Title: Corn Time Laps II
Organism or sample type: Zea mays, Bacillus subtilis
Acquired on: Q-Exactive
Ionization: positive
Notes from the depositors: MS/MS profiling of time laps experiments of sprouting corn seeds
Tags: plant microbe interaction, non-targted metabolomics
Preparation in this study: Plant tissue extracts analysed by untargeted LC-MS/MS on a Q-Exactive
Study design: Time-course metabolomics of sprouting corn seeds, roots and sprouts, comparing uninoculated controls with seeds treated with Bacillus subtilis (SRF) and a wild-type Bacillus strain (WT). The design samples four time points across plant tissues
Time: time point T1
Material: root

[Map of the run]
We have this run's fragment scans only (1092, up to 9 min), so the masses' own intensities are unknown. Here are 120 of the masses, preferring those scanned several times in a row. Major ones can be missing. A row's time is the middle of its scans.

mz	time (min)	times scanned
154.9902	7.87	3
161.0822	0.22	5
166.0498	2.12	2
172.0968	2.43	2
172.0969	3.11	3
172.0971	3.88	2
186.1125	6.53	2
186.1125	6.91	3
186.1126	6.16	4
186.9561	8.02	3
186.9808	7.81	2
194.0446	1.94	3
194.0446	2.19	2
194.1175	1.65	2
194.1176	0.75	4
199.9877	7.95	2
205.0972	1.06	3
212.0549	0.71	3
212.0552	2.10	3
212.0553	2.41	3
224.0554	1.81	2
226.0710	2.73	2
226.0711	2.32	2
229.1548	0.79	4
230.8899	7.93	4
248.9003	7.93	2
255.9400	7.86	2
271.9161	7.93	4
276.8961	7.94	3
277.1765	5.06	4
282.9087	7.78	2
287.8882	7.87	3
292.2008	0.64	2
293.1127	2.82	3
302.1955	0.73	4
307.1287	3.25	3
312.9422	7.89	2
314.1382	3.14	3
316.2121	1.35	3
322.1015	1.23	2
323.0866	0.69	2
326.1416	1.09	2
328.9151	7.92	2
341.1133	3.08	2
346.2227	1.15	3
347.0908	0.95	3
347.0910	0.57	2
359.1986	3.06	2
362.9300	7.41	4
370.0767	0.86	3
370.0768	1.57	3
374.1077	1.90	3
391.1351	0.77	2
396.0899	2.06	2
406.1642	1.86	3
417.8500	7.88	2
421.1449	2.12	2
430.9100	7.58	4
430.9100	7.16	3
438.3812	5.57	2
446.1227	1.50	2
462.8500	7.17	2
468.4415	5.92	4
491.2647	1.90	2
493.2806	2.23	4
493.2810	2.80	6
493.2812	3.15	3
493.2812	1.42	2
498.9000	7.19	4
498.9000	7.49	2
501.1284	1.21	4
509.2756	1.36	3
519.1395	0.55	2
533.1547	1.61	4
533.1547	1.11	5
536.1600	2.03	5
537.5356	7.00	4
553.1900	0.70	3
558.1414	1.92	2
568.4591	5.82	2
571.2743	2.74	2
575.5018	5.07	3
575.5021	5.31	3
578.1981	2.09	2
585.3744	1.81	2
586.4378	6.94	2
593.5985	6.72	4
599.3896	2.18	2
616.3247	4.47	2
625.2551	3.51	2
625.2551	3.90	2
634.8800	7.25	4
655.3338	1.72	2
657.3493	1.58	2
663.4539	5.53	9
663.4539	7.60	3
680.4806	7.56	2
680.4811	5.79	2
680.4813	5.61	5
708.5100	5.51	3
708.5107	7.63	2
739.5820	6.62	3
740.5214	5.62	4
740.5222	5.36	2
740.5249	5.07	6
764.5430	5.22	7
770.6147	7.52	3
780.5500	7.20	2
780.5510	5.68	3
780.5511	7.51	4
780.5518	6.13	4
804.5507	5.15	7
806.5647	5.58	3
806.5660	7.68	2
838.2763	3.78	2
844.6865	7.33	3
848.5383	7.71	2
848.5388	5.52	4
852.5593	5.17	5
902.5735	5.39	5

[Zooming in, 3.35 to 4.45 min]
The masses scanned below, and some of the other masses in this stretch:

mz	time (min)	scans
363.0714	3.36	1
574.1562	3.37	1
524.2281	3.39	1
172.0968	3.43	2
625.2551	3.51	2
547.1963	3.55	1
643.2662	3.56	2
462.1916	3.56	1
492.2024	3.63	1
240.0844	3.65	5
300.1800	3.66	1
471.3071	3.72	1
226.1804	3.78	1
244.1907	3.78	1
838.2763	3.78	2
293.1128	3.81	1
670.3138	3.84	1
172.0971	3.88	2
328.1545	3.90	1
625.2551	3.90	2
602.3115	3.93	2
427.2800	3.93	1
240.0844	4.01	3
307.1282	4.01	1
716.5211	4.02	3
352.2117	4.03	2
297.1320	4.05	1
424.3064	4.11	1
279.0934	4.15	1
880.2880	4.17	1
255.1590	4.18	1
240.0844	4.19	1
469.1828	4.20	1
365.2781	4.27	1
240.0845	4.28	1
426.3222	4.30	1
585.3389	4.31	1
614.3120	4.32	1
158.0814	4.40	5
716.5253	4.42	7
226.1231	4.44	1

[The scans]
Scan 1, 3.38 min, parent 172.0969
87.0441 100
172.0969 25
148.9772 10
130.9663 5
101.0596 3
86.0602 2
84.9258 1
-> Ion formula C8H14NO3+; adduct and structure open. May be an in-source fragment.

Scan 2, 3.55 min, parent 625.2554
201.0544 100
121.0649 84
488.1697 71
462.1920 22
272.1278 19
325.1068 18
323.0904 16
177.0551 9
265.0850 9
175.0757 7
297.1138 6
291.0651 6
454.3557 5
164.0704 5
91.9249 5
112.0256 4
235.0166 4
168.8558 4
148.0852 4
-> Assigned ions: 488.1697 C28H26NO7+, 201.0544 C12H9O3+, 121.0649 C8H9O+. C36H37N2O8+; most likely C36H36N2O8 as [M+H]+. No structure assigned.
Structure candidates for C36H36N2O8 [M+H]+, most likely first: Cannabisin D, COc1cc(C2c3cc(O)c(OC)cc3C=C(C(=O)NCCc3ccc(O)cc3)C2C(=O)NCCc2ccc(O)cc2)ccc1O: 0.10; Grossamide or its isomer, COc1cc(C2Oc3c(OC)cc(C=CC(=O)NCCc4ccc(O)cc4)cc3C2C(=O)NCCc2ccc(O)cc2)ccc1O: 0.09; Heliotropamide, COc1cc(C=C2C(=O)N(CCc3ccc(O)cc3)C(c3ccc(O)c(OC)c3)C2C(=O)NCCc2ccc(O)cc2)ccc1O: 0.05; COc1cc(C=C(C(=O)NCCc2ccc(O)cc2)C(=Cc2ccc(O)c(OC)c2)C(=O)NCCc2ccc(O)cc2)ccc1O: 0.05; COc1cc(C2c3cc(O)c(OC)cc3C(=CC(=O)NCCc3ccc(O)cc3)C2C(=O)NCCc2ccc(O)cc2)ccc1O: 0.05; something else: 0.66

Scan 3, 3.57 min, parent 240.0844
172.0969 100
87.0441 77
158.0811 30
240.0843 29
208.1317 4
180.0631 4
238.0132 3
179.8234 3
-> C9H15NNaO5+; most likely C9H15NO5 as [M+Na]+. No structure assigned. Another ion of the same compound would help confirm this.

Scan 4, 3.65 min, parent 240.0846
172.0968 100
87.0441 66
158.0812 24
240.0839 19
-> C9H15NNaO5+; most likely C9H15NO5 as [M+Na]+. No structure assigned. Another ion of the same compound would help confirm this.

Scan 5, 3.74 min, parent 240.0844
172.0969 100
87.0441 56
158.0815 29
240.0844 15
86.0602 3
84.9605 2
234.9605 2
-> C9H15NNaO5+; most likely C9H15NO5 as [M+Na]+. No structure assigned. Another ion of the same compound would help confirm this.

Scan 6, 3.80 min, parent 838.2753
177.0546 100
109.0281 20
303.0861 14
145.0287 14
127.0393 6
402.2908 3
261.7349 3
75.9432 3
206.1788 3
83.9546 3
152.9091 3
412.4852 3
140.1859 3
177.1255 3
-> Assigned ions: 303.0861 C16H15O6+, 177.0546 C10H9O3+, 145.0287 C9H5O2+, 109.0281 C6H5O2+. [M+NH4]+ of C38H44O20: Smiglaside C (Not validated), COc1cc(C=CC(=O)OCC2OC(CO)(OC3OC(COC(C)=O)C(OC(C)=O)C(O)C3OC(C)=O)C(OC(=O)C=Cc3ccc(O)c(OC)c3)C2O)ccc1O, or an isomer much like it.
Structure candidates for C38H44O20 [M+NH4]+, most likely first: Smiglaside C (Not validated), COc1cc(C=CC(=O)OCC2OC(CO)(OC3OC(COC(C)=O)C(OC(C)=O)C(O)C3OC(C)=O)C(OC(=O)C=Cc3ccc(O)c(OC)c3)C2O)ccc1O: 0.35; COc1cc(C=CC(=O)OCC2OC(COC(C)=O)(OC3OC(COC(C)=O)C(O)C(O)C3O)C(OC(=O)C=Cc3ccc(O)c(OC)c3)C2OC(C)=O)ccc1O: 0.03; something else: 0.62

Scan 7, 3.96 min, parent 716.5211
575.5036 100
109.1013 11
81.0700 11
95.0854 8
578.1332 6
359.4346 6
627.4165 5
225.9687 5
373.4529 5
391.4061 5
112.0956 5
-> Fragments: 575.5036 C37H67O4+, 109.1013 C8H13+, 95.0854 C7H11+, 81.0700 C6H9+. [M+H]+ of PE 34:2, C39H74NO8P (rule-based lipid annotation).

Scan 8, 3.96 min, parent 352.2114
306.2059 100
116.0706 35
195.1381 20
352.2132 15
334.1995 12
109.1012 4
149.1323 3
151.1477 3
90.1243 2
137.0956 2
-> Fragment formulas: 306.2059 C18H28NO3+, 195.1381 C12H19O2+, 116.0706 C5H10NO2+, 109.1012 C8H13+. C19H30NO5+; most likely C19H29NO5 as [M+H]+. No structure assigned. Likely class: Carboxylic acids and derivatives.

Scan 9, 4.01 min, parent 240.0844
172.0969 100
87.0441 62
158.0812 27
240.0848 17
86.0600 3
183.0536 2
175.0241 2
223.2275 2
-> C9H15NNaO5+; most likely C9H15NO5 as [M+Na]+. No structure assigned. Another ion of the same compound would help confirm this.

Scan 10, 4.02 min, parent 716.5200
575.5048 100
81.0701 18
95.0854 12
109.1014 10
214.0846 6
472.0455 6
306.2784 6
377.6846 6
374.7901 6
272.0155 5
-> Assigned ions: 575.5048 C37H67O4+, 95.0854 C7H11+, 81.0701 C6H9+. phosphatidylethanolamine; PE 34:2; C39H74NO8P; [M+H]+. Only the total of carbons and double bonds is known.

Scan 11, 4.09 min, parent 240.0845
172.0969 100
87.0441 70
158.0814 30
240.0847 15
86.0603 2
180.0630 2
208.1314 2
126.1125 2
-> C9H15NNaO5+; most likely C9H15NO5 as [M+Na]+. No structure assigned. Another ion of the same compound would help confirm this.

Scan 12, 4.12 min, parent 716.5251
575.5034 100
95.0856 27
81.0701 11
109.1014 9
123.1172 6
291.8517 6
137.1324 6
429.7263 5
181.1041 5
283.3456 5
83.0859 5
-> Assigned product ions: 575.5034 C37H67O4+, 109.1014 C8H13+, 95.0856 C7H11+, 81.0701 C6H9+. [M+H]+ of PE 34:2, C39H74NO8P (rule-based lipid annotation). Sum composition; the individual chains are not resolved.

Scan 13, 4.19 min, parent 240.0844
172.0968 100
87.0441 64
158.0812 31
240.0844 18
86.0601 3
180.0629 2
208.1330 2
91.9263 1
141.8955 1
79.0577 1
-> C9H15NNaO5+; most likely C9H15NO5 as [M+Na]+. No structure assigned. Another ion of the same compound would help confirm this.

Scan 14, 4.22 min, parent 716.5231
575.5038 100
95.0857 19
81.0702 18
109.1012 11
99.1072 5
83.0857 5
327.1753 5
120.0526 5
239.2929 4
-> Peaks explained: 575.5038 C37H67O4+, 327.1753 C24H23O+, 109.1012 C8H13+, 95.0857 C7H11+, 83.0857 C6H11+, 81.0702 C6H9+. Fragments are those of a phosphatidylethanolamine. Mass fits PE 34:2, C39H74NO8P, as [M+H]+. Sum composition; the individual chains are not resolved.

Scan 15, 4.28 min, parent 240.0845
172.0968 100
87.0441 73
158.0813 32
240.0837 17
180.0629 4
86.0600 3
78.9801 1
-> C9H15NNaO5+; most likely C9H15NO5 as [M+Na]+. No structure assigned. Another ion of the same compound would help confirm this.

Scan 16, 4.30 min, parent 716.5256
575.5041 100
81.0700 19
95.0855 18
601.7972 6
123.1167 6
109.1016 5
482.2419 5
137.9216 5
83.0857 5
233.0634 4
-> Peaks explained: 575.5041 C37H67O4+, 123.1167 C9H15+, 109.1016 C8H13+, 95.0855 C7H11+, 83.0857 C6H11+, 81.0700 C6H9+. phosphatidylethanolamine; PE 34:2; C39H74NO8P; [M+H]+. Sum composition; the individual chains are not resolved.

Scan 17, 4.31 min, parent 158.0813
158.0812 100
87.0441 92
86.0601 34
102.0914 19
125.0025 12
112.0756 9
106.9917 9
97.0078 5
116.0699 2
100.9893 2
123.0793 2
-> Ion formula probably C7H12NO3+.

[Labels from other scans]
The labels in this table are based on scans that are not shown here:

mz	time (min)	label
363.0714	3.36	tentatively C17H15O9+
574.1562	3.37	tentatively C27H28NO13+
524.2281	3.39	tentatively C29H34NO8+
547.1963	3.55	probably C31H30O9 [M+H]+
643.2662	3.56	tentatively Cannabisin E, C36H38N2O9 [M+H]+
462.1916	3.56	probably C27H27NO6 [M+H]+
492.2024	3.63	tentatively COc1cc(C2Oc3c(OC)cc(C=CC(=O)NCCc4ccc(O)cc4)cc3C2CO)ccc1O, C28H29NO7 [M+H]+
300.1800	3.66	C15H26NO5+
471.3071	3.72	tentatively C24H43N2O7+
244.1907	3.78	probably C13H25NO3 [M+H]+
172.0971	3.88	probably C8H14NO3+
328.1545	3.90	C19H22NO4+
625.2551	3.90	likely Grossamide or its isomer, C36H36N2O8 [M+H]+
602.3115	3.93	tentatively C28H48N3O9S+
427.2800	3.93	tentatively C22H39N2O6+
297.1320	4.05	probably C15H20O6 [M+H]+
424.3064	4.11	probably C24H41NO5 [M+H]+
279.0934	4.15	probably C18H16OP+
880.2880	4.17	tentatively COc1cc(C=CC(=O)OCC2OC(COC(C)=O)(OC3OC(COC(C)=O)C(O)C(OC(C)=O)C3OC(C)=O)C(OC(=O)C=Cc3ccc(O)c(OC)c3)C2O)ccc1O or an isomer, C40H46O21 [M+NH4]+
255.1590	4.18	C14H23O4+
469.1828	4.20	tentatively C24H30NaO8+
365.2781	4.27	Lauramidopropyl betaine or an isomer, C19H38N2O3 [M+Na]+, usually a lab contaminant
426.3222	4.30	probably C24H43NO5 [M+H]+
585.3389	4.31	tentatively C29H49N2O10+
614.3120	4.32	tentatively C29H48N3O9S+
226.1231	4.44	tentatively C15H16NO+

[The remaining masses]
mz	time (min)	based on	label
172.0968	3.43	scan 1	probably C8H14NO3+
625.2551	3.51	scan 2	probably C36H36N2O8 [M+H]+
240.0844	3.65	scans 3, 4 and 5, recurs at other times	probably C9H15NO5 [M+Na]+ (perhaps background, or a peak's tail)
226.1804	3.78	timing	probably [M+H-H2O]+ of the molecule that gives 244.1907 (C13H25NO3)
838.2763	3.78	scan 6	Smiglaside C (Not validated) or an isomer, C38H44O20 [M+NH4]+
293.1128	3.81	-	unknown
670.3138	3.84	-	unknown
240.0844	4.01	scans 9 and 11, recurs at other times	probably C9H15NO5 [M+Na]+ (perhaps background, or a peak's tail)
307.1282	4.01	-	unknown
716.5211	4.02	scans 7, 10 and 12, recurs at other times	PE 34:2, C39H74NO8P [M+H]+ (perhaps background, or a peak's tail)
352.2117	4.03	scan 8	probably C19H29NO5 [M+H]+
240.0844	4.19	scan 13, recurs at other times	probably C9H15NO5 [M+Na]+ (perhaps background, or a peak's tail)
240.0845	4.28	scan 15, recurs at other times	probably C9H15NO5 [M+Na]+ (perhaps background, or a peak's tail)
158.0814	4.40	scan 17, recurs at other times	tentatively C7H12NO3+ (perhaps background, or a peak's tail)
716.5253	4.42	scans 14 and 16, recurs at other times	PE 34:2, C39H74NO8P [M+H]+ (perhaps background, or a peak's tail)

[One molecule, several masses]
- At 3.78 min, 2 masses probably come from one molecule, C13H25NO3: 244.1907 [M+H]+ and 226.1804 [M+H-H2O]+.